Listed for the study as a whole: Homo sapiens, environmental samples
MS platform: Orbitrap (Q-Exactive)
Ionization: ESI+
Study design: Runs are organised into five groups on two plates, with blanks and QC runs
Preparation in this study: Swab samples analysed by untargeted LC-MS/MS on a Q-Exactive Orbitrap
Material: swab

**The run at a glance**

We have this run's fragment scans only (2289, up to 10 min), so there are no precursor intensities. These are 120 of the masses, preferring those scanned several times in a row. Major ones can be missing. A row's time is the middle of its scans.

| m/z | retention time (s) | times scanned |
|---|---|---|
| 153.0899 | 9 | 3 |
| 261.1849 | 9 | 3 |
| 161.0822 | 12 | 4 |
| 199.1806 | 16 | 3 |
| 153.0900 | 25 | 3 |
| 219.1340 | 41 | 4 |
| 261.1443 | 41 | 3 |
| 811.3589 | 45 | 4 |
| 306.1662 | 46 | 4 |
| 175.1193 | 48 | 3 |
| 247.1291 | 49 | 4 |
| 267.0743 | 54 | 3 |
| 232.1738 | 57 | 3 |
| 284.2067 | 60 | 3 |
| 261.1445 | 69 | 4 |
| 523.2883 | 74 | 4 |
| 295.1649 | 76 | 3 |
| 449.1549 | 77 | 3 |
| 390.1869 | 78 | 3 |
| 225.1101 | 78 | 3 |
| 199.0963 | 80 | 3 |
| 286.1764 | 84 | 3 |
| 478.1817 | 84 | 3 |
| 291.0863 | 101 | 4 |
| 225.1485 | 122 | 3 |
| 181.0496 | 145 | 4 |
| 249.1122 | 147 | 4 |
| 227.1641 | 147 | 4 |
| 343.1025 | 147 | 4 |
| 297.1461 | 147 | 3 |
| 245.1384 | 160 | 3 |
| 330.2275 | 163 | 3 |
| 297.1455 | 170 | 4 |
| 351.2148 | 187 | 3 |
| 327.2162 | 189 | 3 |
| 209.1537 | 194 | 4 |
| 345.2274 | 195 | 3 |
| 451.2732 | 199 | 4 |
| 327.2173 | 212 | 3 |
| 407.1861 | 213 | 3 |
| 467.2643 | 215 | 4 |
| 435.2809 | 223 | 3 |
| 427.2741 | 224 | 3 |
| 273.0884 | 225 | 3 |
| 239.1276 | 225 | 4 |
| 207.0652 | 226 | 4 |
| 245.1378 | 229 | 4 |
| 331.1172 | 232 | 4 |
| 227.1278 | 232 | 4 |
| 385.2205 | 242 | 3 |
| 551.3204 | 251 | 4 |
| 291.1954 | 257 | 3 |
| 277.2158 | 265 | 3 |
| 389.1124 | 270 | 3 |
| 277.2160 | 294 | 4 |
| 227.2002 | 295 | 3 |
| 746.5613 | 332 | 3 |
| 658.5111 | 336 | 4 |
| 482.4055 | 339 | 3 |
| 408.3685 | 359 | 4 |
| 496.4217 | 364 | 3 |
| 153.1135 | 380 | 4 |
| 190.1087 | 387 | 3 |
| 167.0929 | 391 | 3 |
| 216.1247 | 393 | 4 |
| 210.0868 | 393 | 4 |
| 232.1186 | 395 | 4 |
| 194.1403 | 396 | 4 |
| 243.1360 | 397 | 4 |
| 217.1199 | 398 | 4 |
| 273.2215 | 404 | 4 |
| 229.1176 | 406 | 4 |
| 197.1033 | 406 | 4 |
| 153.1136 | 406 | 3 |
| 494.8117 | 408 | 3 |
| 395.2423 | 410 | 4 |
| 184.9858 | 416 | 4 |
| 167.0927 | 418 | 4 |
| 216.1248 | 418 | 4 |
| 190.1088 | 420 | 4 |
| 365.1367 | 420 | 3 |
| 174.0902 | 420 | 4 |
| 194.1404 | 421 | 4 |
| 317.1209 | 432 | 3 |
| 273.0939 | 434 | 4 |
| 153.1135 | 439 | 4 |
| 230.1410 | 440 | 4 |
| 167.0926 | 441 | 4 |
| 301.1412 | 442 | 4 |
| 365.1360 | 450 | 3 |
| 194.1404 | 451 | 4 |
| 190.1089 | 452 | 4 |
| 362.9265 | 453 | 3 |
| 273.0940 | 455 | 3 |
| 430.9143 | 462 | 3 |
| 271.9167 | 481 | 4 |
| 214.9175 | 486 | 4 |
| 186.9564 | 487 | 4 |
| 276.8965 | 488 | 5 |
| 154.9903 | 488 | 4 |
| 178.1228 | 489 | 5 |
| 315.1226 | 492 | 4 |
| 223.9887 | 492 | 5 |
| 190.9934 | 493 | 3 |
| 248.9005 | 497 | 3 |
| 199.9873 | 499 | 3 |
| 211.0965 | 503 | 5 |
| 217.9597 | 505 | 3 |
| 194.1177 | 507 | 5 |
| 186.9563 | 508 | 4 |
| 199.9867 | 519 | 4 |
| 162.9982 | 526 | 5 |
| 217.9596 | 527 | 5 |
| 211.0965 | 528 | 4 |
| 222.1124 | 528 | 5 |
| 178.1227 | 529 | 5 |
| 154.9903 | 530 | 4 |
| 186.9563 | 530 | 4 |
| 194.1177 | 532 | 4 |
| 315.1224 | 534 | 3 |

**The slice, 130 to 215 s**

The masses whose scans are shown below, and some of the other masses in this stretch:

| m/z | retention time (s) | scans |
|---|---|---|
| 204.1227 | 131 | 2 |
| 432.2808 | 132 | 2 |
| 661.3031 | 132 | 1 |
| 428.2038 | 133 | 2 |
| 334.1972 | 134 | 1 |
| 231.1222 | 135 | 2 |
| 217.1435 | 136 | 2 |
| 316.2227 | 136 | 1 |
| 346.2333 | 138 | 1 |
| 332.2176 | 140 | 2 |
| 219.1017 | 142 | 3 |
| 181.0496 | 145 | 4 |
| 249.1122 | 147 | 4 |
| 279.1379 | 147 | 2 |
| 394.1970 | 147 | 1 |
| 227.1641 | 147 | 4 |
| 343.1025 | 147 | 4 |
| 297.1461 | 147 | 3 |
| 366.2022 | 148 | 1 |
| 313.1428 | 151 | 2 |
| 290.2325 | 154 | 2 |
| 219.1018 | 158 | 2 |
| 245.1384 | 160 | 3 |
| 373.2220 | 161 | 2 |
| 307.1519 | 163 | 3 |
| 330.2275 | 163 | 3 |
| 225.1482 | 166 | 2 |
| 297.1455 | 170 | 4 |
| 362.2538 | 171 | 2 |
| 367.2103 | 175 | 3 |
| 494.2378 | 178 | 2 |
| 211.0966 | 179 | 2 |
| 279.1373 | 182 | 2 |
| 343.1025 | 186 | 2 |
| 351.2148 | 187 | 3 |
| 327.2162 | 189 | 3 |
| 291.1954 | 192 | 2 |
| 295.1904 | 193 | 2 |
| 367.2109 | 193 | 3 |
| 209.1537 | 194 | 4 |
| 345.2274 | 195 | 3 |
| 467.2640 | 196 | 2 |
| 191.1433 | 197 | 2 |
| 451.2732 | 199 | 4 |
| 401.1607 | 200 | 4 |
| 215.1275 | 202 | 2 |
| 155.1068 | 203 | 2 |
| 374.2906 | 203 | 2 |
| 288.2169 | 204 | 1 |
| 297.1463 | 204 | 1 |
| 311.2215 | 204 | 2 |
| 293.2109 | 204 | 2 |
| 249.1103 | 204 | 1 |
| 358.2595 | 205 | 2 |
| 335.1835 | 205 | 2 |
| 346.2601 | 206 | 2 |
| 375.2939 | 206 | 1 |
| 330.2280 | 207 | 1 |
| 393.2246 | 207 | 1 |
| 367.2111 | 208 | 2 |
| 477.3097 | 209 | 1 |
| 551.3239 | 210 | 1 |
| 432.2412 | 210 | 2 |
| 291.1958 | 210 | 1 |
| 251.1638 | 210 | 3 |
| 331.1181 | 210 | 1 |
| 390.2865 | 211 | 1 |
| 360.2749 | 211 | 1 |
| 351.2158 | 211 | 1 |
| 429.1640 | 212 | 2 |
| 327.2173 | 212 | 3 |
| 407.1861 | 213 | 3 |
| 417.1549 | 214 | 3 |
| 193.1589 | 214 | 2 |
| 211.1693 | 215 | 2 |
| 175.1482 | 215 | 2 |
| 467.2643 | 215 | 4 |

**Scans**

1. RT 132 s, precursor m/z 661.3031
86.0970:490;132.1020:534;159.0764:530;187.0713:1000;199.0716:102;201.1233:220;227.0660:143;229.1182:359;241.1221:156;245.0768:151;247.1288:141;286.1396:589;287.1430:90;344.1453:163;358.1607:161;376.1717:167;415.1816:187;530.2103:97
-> Likely formula C27H44N6O13 ([M+H]+, ion C27H45N6O13+).
Fragment ions: m/z 86.0970 C5H12N+ | m/z 132.1020 C6H14NO2+ | m/z 159.0764 C6H11N2O3+ | m/z 187.0713 C7H11N2O4+ | m/z 199.0716 C8H11N2O4+ | m/z 201.1233 C9H17N2O3+ | m/z 227.0660 C9H11N2O5+ | m/z 229.1182 C10H17N2O4+ | m/z 241.1221 C16H17O2+ | m/z 245.0768 C9H13N2O6+ | m/z 247.1288 C10H19N2O5+ | m/z 286.1396 C12H20N3O5+ | m/z 376.1717 C15H26N3O8+ | m/z 530.2103 C21H32N5O11+

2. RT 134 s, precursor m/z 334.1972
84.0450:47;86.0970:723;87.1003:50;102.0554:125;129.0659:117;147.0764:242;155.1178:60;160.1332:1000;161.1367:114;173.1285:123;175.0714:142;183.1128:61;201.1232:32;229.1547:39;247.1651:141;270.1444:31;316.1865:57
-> Likely formula C14H27N3O6 ([M+H]+, ion C14H28N3O6+). Likely class: Polypeptides.
Ranked candidates for C14H27N3O6 [M+H]+: CCOC(=O)C(CC(C)C)NC(=O)C(CO)NC(=O)C(N)CO (in silico), p=0.12 | other, p=0.88
Fragment ions: m/z 84.0450 C4H6NO+ | m/z 86.0970 C5H12N+ | m/z 102.0554 C4H8NO2+ | m/z 129.0659 C5H9N2O2+ | m/z 147.0764 C5H11N2O3+ | m/z 155.1178 C8H15N2O+ | m/z 160.1332 C8H18NO2+ | m/z 173.1285 C8H17N2O2+ | m/z 175.0714 C6H11N2O4+ | m/z 183.1128 C9H15N2O2+ | m/z 247.1651 C11H23N2O4+ loss of C3H5NO2 | m/z 316.1865 C14H26N3O5+ loss of H2O

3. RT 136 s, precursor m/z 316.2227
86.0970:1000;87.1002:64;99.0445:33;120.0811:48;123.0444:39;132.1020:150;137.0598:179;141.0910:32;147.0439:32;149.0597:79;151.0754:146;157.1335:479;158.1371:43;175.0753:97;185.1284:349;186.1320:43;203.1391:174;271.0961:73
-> Likely formula C15H29N3O4 ([M+H]+, ion C15H30N3O4+).
Ranked candidates for C15H29N3O4 [M+H]+: Ala-Ile-Ile, CCC(C)C(NC(=O)C(NC(=O)C(C)N)C(C)CC)C(=O)O, p=0.08 | Ala-Ile-Leu, CCC(C)C(NC(=O)C(C)N)C(=O)NC(CC(C)C)C(=O)O, p=0.06 | Ala-Leu-Ile, CCC(C)C(NC(=O)C(CC(C)C)NC(=O)C(C)N)C(=O)O, p=0.05 | Ala-Leu-Leu, CC(C)CC(NC(=O)C(CC(C)C)NC(=O)C(C)N)C(=O)O, p=0.03 | other, p=0.78
Fragment ions: m/z 86.0970 C5H12N+ | m/z 120.0811 C8H10N+ | m/z 132.1020 C6H14NO2+ | m/z 137.0598 C8H9O2+ | m/z 149.0597 C9H9O2+ | m/z 151.0754 C9H11O2+ | m/z 157.1335 C8H17N2O+ | m/z 185.1284 C9H17N2O2+ | m/z 203.1391 C9H19N2O3+

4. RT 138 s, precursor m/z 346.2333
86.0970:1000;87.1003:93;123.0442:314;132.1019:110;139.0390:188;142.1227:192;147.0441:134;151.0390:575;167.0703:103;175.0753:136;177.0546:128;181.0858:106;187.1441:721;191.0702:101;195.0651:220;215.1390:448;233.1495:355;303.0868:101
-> Tentative composition C16H32N3O5+.
Ranked candidates for C16H31N3O5 [M+H]+: Thr-Ile-Ile, CCC(C)C(NC(=O)C(NC(=O)C(N)C(C)O)C(C)CC)C(=O)O, p=0.14 | Leu-Thr-Leu, CC(C)CC(N)C(=O)NC(C(=O)NC(CC(C)C)C(=O)O)C(C)O, p=0.08 | Thr-Leu-Ile, CCC(C)C(NC(=O)C(CC(C)C)NC(=O)C(N)C(C)O)C(=O)O, p=0.08 | Ile-Thr-Leu, CCC(C)C(N)C(=O)NC(C(=O)NC(CC(C)C)C(=O)O)C(C)O, p=0.06 | Ile-Thr-Ile, CCC(C)C(N)C(=O)NC(C(=O)NC(C(=O)O)C(C)CC)C(C)O, p=0.04 | other, p=0.60
Fragment ions: m/z 86.0970 C5H12N+ | m/z 123.0442 C7H7O2+ | m/z 132.1019 C6H14NO2+ | m/z 139.0390 C7H7O3+ | m/z 142.1227 C8H16NO+ | m/z 147.0441 C9H7O2+ | m/z 151.0390 C8H7O3+ | m/z 167.0703 C9H11O3+ | m/z 175.0753 C11H11O2+ | m/z 177.0546 C10H9O3+ | m/z 181.0858 C10H13O3+ | m/z 187.1441 C9H19N2O2+ | m/z 215.1390 C10H19N2O3+ | m/z 233.1495 C10H21N2O4+

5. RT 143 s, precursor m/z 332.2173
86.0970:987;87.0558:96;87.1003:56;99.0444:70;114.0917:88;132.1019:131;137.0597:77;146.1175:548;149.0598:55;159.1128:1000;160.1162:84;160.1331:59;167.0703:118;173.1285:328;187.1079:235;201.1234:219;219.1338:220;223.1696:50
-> Likely formula C15H29N3O5 ([M+H]+, ion C15H30N3O5+).
Fragment ions: m/z 86.0970 C5H12N+ | m/z 87.0558 C3H7N2O+ | m/z 99.0444 C5H7O2+ | m/z 114.0917 C6H12NO+ | m/z 132.1019 C6H14NO2+ | m/z 137.0597 C8H9O2+ | m/z 146.1175 C7H16NO2+ | m/z 149.0598 C9H9O2+ | m/z 159.1128 C7H15N2O2+ | m/z 160.1331 C8H18NO2+ | m/z 167.0703 C9H11O3+ | m/z 173.1285 C8H17N2O2+ | m/z 187.1079 C8H15N2O3+ | m/z 201.1234 C9H17N2O3+ | m/z 219.1338 C9H19N2O4+ | m/z 223.1696 C14H23O2+

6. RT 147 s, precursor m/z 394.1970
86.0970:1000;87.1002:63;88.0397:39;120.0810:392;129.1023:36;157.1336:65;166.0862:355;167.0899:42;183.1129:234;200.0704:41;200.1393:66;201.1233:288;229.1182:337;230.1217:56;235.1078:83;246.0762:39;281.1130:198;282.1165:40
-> Likely formula C19H27N3O6 ([M+H]+, ion C19H28N3O6+).
Fragment ions: m/z 86.0970 C5H12N+ | m/z 120.0810 C8H10N+ | m/z 157.1336 C8H17N2O+ | m/z 166.0862 C9H12NO2+ | m/z 183.1129 C9H15N2O2+ | m/z 200.0704 C12H10NO2+ | m/z 200.1393 C9H18N3O2+ | m/z 201.1233 C9H17N2O3+ | m/z 229.1182 C10H17N2O4+ | m/z 235.1078 C12H15N2O3+ | m/z 281.1130 C13H17N2O5+

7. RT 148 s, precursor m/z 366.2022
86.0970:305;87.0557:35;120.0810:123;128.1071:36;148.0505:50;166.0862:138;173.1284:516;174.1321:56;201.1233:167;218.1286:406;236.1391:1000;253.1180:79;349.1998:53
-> Likely formula C18H27N3O5 ([M+H]+, ion C18H28N3O5+).
Ranked candidates for C18H27N3O5 [M+H]+: Leu-Ser-Phe, CC(C)CC(N)C(=O)NC(CO)C(=O)NC(Cc1ccccc1)C(=O)O, p=0.14 | Ser-Leu-Phe, CC(C)CC(NC(=O)C(N)CO)C(=O)NC(Cc1ccccc1)C(=O)O, p=0.14 | Ser-Ile-Phe, CCC(C)C(NC(=O)C(N)CO)C(=O)NC(Cc1ccccc1)C(=O)O, p=0.13 | Ile-Ser-Phe, CCC(C)C(N)C(=O)NC(CO)C(=O)NC(Cc1ccccc1)C(=O)O, p=0.07 | Thr-Val-Phe, CC(C)C(NC(=O)C(N)C(C)O)C(=O)NC(Cc1ccccc1)C(=O)O, p=0.04 | other, p=0.48
Fragment ions: m/z 86.0970 C5H12N+ | m/z 120.0810 C8H10N+ | m/z 148.0505 C7H6N3O+ | m/z 166.0862 C9H12NO2+ | m/z 173.1284 C8H17N2O2+ | m/z 201.1233 C9H17N2O3+ | m/z 218.1286 C12H16N3O+ | m/z 236.1391 C12H18N3O2+ | m/z 253.1180 C12H17N2O4+

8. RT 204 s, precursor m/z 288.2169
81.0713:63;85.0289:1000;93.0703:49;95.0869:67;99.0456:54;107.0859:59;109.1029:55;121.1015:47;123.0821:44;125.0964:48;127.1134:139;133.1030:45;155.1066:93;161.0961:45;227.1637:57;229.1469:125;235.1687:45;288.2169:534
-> The ion is C15H30NO4+. Likely class: Fatty Acyls.
Fragment ions: m/z 85.0289 C4H5O2+ | m/z 93.0703 C7H9+ | m/z 107.0859 C8H11+ | m/z 121.1015 C9H13+ | m/z 125.0964 C8H13O+ | m/z 155.1066 C9H15O2+ | m/z 227.1637 C13H23O3+ loss of C2H7NO | m/z 235.1687 C15H23O2+ loss of 2 H2O + NH3 | m/z 288.2169 C15H30NO4+ precursor

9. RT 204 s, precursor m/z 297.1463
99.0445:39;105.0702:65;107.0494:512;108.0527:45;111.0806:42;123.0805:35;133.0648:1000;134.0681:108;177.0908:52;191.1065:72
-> Candidate ion formulas, none certain: C12H26O6P+, score 0.65. Top candidate: [M+H]+ of C12H25O6P. Under C12H26O6P+: assigned product ions: 191.1065 C12H15O2+, 177.0908 C11H13O2+, 133.0648 C9H9O+, 111.0806 C7H11O+, 107.0494 C7H7O+, 105.0702 C8H9+.

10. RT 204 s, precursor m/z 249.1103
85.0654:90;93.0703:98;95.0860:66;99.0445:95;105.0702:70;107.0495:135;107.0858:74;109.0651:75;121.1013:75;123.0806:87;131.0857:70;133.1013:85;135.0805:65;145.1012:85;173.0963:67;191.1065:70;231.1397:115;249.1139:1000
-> By mass alone: 145.1012 C11H13+, 135.0805 C9H11O+, 133.1013 C10H13+, 131.0857 C10H11+, 123.0806 C8H11O+, 121.1013 C9H13+, 109.0651 C7H9O+, 107.0858 C8H11+, 107.0495 C7H7O+, 105.0702 C8H9+, 99.0445 C5H7O2+, 95.0860 C7H11+, 93.0703 C7H9+, 85.0654 C5H9O+.

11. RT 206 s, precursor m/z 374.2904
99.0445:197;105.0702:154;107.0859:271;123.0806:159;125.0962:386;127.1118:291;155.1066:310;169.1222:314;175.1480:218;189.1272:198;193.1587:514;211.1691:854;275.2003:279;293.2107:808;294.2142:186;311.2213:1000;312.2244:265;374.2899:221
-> Tentative composition C20H40NO5+. This scan alone may not settle the call.
Fragment ions: m/z 99.0445 C5H7O2+ | m/z 105.0702 C8H9+ | m/z 107.0859 C8H11+ | m/z 123.0806 C8H11O+ | m/z 125.0962 C8H13O+ | m/z 127.1118 C8H15O+ | m/z 155.1066 C9H15O2+ | m/z 169.1222 C10H17O2+ | m/z 175.1480 C13H19+ | m/z 189.1272 C13H17O+ | m/z 193.1587 C13H21O+ | m/z 211.1691 C13H23O2+ | m/z 275.2003 C18H27O2+ | m/z 293.2107 C18H29O3+ | m/z 311.2213 C18H31O4+ | m/z 374.2899 C20H40NO5+ precursor

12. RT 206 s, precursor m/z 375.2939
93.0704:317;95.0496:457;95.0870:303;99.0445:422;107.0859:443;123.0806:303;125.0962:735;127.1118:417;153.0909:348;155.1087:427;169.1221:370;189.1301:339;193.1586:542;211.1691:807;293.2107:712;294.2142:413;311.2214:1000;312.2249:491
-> By mass alone: 127.1118 C8H15O+, 125.0962 C8H13O+, 123.0806 C8H11O+, 107.0859 C8H11+, 99.0445 C5H7O2+, 95.0496 C6H7O+, 93.0704 C7H9+.

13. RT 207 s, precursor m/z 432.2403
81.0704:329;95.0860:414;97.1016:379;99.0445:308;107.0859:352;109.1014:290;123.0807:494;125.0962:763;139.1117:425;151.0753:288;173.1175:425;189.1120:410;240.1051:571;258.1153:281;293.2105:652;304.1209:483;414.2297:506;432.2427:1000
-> Likely formula C21H37NO6S ([M+H]+, ion C21H38NO6S+).
Fragment ions: m/z 81.0704 C6H9+ | m/z 95.0860 C7H11+ | m/z 97.1016 C7H13+ | m/z 99.0445 C5H7O2+ | m/z 107.0859 C8H11+ | m/z 109.1014 C8H13+ | m/z 123.0807 C8H11O+ | m/z 125.0962 C8H13O+ | m/z 139.1117 C9H15O+ | m/z 151.0753 C9H11O2+ | m/z 173.1175 C9H17O3+ | m/z 189.1120 C9H17O4+ | m/z 240.1051 C12H18NO2S+ | m/z 258.1153 C12H20NO3S+ | m/z 293.2105 C18H29O3+ | m/z 304.1209 C13H22NO5S+ | m/z 414.2297 C21H36NO5S+ loss of H2O | m/z 432.2427 C21H38NO6S+ precursor

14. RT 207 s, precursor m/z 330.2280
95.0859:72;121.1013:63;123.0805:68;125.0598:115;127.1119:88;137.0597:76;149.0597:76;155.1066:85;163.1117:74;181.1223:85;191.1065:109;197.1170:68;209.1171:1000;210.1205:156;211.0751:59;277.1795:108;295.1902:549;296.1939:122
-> Likely formula C17H28O5 ([M+NH4]+, ion C17H32NO5+). Much of the strong signal is not assigned to this ion.

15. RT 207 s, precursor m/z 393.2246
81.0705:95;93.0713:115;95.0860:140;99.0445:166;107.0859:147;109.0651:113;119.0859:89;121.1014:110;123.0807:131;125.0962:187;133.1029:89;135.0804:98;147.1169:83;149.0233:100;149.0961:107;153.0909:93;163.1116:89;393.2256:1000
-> Tentative composition C22H33O6+. This scan alone may not settle the call.
Fragment ions: m/z 81.0705 C6H9+ | m/z 95.0860 C7H11+ | m/z 99.0445 C5H7O2+ | m/z 107.0859 C8H11+ | m/z 109.0651 C7H9O+ | m/z 119.0859 C9H11+ | m/z 121.1014 C9H13+ | m/z 123.0807 C8H11O+ | m/z 125.0962 C8H13O+ | m/z 135.0804 C9H11O+ | m/z 147.1169 C11H15+ | m/z 149.0233 C8H5O3+ | m/z 149.0961 C10H13O+ | m/z 153.0909 C9H13O2+ | m/z 163.1116 C11H15O+ | m/z 393.2256 C22H33O6+ precursor

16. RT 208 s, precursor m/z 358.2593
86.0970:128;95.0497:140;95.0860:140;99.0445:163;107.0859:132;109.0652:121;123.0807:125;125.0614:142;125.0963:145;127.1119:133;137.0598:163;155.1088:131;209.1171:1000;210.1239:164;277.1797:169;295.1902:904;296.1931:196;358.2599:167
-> Likely formula C19H32O5 ([M+NH4]+, ion C19H36NO5+). This scan alone may not settle the call.
Fragment ions: m/z 95.0497 C6H7O+ | m/z 95.0860 C7H11+ | m/z 99.0445 C5H7O2+ | m/z 107.0859 C8H11+ | m/z 109.0652 C7H9O+ | m/z 123.0807 C8H11O+ | m/z 125.0963 C8H13O+ | m/z 127.1119 C8H15O+ | m/z 137.0598 C8H9O2+ | m/z 277.1797 C17H25O3+ | m/z 295.1902 C17H27O4+ | m/z 358.2599 C19H36NO5+ precursor

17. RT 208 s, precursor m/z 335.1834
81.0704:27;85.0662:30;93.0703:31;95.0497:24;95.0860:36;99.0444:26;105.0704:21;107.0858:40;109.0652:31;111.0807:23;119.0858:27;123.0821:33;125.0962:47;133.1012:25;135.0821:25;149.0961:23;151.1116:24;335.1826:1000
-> Elutes with scan 14, and the two masses fit one molecule, C17H28O5, as [M+NH4]+ there and [M+Na]+ here. The ion is then C17H28NaO5+.
Fragment ions: m/z 81.0704 C6H9+ | m/z 93.0703 C7H9+ | m/z 95.0497 C6H7O+ | m/z 95.0860 C7H11+ | m/z 99.0444 C5H7O2+ | m/z 105.0704 C8H9+ | m/z 107.0858 C8H11+ | m/z 109.0652 C7H9O+ | m/z 111.0807 C7H11O+ | m/z 119.0858 C9H11+ | m/z 125.0962 C8H13O+ | m/z 133.1012 C10H13+ | m/z 149.0961 C10H13O+ | m/z 151.1116 C10H15O+ | m/z 335.1826 C17H28NaO5+ precursor

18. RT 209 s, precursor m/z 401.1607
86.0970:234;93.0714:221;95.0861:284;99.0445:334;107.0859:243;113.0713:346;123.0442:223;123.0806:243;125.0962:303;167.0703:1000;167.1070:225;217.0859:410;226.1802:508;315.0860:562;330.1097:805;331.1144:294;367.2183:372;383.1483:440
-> By mass alone: 125.0962 C8H13O+, 123.0806 C8H11O+, 123.0442 C7H7O2+, 113.0713 C5H9N2O+, 107.0859 C8H11+, 99.0445 C5H7O2+, 95.0861 C7H11+, 86.0970 C5H12N+. Candidate ion formulas, none certain: C15H25N6O5S+, score 0.12.

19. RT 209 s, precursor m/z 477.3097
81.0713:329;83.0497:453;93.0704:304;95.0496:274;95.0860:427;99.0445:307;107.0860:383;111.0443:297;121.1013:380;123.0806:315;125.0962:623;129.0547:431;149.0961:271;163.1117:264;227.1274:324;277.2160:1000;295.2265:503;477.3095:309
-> By mass alone: 129.0547 C6H9O3+, 125.0962 C8H13O+, 123.0806 C8H11O+, 121.1013 C9H13+, 111.0443 C6H7O2+, 107.0860 C8H11+, 99.0445 C5H7O2+, 95.0860 C7H11+, 95.0496 C6H7O+, 93.0704 C7H9+, 83.0497 C5H7O+.

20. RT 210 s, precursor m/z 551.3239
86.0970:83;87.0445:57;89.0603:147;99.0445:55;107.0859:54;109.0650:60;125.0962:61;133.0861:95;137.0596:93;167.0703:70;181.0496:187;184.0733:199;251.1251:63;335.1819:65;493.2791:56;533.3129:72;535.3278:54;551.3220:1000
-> Mass differences fit H2O to 533.3129. By mass alone: 133.0861 C6H13O3+, 109.0650 C7H9O+, 107.0859 C8H11+, 99.0445 C5H7O2+, 89.0603 C4H9O2+, 87.0445 C4H7O2+, 86.0970 C5H12N+.

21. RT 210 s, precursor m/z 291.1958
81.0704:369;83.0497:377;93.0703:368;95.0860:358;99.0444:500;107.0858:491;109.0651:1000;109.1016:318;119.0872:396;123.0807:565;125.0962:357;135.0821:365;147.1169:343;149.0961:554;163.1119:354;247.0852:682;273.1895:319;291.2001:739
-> By mass alone: 147.1169 C11H15+, 125.0962 C8H13O+, 123.0807 C8H11O+, 109.1016 C8H13+, 109.0651 C7H9O+, 107.0858 C8H11+, 99.0444 C5H7O2+, 95.0860 C7H11+, 93.0703 C7H9+, 83.0497 C5H7O+, 81.0704 C6H9+.

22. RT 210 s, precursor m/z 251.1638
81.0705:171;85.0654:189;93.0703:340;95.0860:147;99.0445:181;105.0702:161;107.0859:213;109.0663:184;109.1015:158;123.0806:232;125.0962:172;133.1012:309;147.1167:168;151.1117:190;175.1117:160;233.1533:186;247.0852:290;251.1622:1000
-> Mass differences fit H2O to 233.1533. By mass alone: 147.1167 C11H15+, 133.1012 C10H13+, 125.0962 C8H13O+, 123.0806 C8H11O+, 109.1015 C8H13+, 107.0859 C8H11+, 105.0702 C8H9+, 99.0445 C5H7O2+, 95.0860 C7H11+, 93.0703 C7H9+, 85.0654 C5H9O+, 81.0705 C6H9+.

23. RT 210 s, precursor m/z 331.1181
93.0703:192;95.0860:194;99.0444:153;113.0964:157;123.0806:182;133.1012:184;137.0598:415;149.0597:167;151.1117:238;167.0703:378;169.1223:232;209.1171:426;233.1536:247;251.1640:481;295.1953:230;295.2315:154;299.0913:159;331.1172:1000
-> The ion is C18H19O6+. This scan alone may not settle the call.
Fragment ions: m/z 93.0703 C7H9+ | m/z 95.0860 C7H11+ | m/z 99.0444 C5H7O2+ | m/z 113.0964 C7H13O+ | m/z 123.0806 C8H11O+ | m/z 133.1012 C10H13+ | m/z 137.0598 C8H9O2+ | m/z 149.0597 C9H9O2+ | m/z 151.1117 C10H15O+ | m/z 167.0703 C9H11O3+ | m/z 299.0913 C17H15O5+ loss of CH4O | m/z 331.1172 C18H19O6+ precursor

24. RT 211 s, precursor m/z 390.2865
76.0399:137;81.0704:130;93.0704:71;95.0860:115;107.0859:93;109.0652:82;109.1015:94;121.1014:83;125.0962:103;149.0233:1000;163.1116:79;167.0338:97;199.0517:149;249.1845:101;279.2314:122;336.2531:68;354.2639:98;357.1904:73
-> Likely formula C20H39NO6 ([M+H]+, ion C20H40NO6+). This scan alone may not settle the call.
Ranked candidates for C20H39NO6 [M+H]+: O=C(O)CNC(=O)CCCCCCCC(O)C(O)CCCCCCCCO (in silico), p=0.10 | other, p=0.90
Fragment ions: m/z 76.0399 C2H6NO2+ | m/z 81.0704 C6H9+ | m/z 93.0704 C7H9+ | m/z 95.0860 C7H11+ | m/z 107.0859 C8H11+ | m/z 109.0652 C7H9O+ | m/z 109.1015 C8H13+ | m/z 121.1014 C9H13+ | m/z 125.0962 C8H13O+ | m/z 149.0233 C8H5O3+ | m/z 163.1116 C11H15O+ | m/z 167.0338 C8H7O4+ | m/z 279.2314 C18H31O2+ | m/z 336.2531 C20H34NO3+ loss of 3 H2O | m/z 354.2639 C20H36NO4+ loss of 2 H2O

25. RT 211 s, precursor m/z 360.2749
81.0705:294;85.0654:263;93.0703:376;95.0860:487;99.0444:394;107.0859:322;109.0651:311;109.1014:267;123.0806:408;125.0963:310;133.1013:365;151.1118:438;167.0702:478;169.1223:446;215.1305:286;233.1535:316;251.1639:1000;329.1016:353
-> Tentative composition C19H38NO5+. Another ion of the same compound would help confirm this.
Fragment ions: m/z 81.0705 C6H9+ | m/z 85.0654 C5H9O+ | m/z 93.0703 C7H9+ | m/z 95.0860 C7H11+ | m/z 99.0444 C5H7O2+ | m/z 107.0859 C8H11+ | m/z 109.0651 C7H9O+ | m/z 109.1014 C8H13+ | m/z 123.0806 C8H11O+ | m/z 125.0963 C8H13O+ | m/z 133.1013 C10H13+ | m/z 151.1118 C10H15O+ | m/z 167.0702 C9H11O3+ | m/z 169.1223 C10H17O2+

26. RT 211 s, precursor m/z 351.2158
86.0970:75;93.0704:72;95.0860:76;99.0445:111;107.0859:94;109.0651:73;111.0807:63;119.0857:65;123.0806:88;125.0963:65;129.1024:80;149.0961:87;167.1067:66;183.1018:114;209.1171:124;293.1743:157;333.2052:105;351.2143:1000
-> Mass differences fit H2O to 333.2052. By mass alone: 129.1024 C6H13N2O+, 125.0963 C8H13O+, 123.0806 C8H11O+, 119.0857 C9H11+, 111.0807 C7H11O+, 109.0651 C7H9O+, 107.0859 C8H11+, 99.0445 C5H7O2+, 95.0860 C7H11+, 93.0704 C7H9+, 86.0970 C5H12N+.

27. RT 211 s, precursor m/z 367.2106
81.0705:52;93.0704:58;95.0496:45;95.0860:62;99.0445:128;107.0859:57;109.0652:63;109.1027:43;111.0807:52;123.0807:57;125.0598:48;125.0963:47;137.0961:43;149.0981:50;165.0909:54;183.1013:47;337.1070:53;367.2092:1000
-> By mass alone: 125.0963 C8H13O+, 125.0598 C7H9O2+, 123.0807 C8H11O+, 111.0807 C7H11O+, 109.0652 C7H9O+, 107.0859 C8H11+, 99.0445 C5H7O2+, 95.0860 C7H11+, 95.0496 C6H7O+, 93.0704 C7H9+, 81.0705 C6H9+.

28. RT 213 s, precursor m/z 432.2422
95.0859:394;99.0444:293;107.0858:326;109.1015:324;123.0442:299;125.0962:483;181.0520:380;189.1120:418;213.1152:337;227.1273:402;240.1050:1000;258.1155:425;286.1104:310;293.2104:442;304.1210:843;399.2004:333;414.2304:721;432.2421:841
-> Likely formula C21H37NO6S ([M+H]+, ion C21H38NO6S+).
Fragment ions: m/z 95.0859 C7H11+ | m/z 99.0444 C5H7O2+ | m/z 107.0858 C8H11+ | m/z 109.1015 C8H13+ | m/z 123.0442 C7H7O2+ | m/z 125.0962 C8H13O+ | m/z 181.0520 C12H7NO+• | m/z 189.1120 C9H17O4+ | m/z 213.1152 C14H15NO+• | m/z 227.1273 C12H19O4+ | m/z 240.1050 C12H18NO2S+ | m/z 258.1155 C12H20NO3S+ | m/z 286.1104 C13H20NO4S+ | m/z 293.2104 C18H29O3+ | m/z 304.1210 C13H22NO5S+ | m/z 414.2304 C21H36NO5S+ loss of H2O | m/z 432.2421 C21H38NO6S+ precursor

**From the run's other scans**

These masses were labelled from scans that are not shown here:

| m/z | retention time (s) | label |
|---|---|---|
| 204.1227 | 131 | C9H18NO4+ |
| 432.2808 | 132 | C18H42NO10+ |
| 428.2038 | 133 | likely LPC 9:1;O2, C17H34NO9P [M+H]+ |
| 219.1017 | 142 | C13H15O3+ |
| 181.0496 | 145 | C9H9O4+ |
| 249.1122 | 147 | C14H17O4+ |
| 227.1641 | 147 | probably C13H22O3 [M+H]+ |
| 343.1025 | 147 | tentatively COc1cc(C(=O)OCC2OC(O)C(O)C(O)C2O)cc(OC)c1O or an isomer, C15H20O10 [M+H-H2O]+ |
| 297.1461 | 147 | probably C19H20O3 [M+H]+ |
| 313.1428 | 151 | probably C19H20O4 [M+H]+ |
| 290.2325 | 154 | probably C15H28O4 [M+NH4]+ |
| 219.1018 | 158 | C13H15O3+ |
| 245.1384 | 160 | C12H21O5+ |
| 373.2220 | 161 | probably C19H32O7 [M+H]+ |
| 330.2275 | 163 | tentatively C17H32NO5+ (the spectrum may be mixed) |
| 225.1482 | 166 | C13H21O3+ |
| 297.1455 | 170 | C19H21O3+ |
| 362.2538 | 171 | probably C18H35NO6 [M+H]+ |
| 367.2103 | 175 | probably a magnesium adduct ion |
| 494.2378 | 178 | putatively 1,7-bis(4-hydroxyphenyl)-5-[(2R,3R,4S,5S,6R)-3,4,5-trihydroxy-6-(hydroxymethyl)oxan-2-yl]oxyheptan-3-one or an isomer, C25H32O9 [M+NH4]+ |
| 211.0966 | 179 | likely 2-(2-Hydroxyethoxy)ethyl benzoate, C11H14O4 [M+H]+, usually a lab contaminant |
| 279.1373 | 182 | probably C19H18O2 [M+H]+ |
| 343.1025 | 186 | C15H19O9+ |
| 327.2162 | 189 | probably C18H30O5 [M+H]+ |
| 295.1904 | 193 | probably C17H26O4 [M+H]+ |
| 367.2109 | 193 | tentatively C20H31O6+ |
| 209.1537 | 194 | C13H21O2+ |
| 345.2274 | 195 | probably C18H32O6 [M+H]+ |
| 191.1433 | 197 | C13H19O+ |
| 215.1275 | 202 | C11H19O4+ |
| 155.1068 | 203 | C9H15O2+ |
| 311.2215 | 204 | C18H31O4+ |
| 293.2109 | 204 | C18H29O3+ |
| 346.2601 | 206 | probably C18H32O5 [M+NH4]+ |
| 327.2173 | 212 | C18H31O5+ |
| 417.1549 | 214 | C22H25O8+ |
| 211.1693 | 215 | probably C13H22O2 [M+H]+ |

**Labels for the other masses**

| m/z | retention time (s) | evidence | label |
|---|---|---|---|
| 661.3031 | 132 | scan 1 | probably C27H44N6O13 [M+H]+ |
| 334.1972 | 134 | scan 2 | probably C14H27N3O6 [M+H]+ |
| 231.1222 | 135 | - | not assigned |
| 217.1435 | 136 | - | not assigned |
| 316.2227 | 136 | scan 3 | probably C15H29N3O4 [M+H]+ |
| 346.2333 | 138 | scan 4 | tentatively C16H32N3O5+ |
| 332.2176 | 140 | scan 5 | probably C15H29N3O5 [M+H]+ |
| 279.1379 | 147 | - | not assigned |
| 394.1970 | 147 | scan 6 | probably C19H27N3O6 [M+H]+ |
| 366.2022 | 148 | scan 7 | probably C18H27N3O5 [M+H]+ |
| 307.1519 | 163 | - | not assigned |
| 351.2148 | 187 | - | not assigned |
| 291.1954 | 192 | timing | probably [M+H-2H2O]+ of the molecule that gives 327.2162 (C18H30O5) |
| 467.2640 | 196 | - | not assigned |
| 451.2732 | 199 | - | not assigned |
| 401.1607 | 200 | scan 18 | not assigned |
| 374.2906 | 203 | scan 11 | tentatively C20H40NO5+ |
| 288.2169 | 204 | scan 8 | C15H30NO4+ |
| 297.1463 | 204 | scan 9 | not assigned |
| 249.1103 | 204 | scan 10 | not assigned |
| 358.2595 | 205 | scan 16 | probably C19H32O5 [M+NH4]+ |
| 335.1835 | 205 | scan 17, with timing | probably [M+Na]+ of the molecule that gives 330.2280 (C17H28O5) |
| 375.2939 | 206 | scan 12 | not assigned |
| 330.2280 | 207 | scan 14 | probably C17H28O5 [M+NH4]+ (the spectrum may be mixed) |
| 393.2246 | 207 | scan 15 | tentatively C22H33O6+ |
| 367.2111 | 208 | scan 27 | not assigned |
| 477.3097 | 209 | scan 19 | not assigned |
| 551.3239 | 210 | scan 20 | not assigned |
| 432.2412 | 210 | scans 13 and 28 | probably C21H37NO6S [M+H]+ |
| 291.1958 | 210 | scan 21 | not assigned |
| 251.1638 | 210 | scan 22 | not assigned |
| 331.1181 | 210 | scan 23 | probably C18H19O6+ |
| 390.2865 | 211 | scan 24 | probably C20H39NO6 [M+H]+ |
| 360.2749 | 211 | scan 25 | tentatively C19H38NO5+ |
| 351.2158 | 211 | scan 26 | not assigned |
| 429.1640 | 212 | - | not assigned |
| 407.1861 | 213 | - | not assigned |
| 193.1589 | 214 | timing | probably [M+H-H2O]+ of the molecule that gives 211.1693 (C13H22O2) |
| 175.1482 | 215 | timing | probably [M+H-2H2O]+ of the molecule that gives 211.1693 (C13H22O2) |
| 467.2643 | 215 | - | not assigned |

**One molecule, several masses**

- At 189 s, 2 masses probably come from one molecule, C18H30O5: 327.2162 [M+H]+ and 291.1954 [M+H-2H2O]+.
- At 207 s, 2 masses probably come from one molecule, C17H28O5: 330.2280 [M+NH4]+ and 335.1835 [M+Na]+.
- At 215 s, 3 masses probably come from one molecule, C13H22O2: 211.1693 [M+H]+, 193.1589 [M+H-H2O]+ and 175.1482 [M+H-2H2O]+.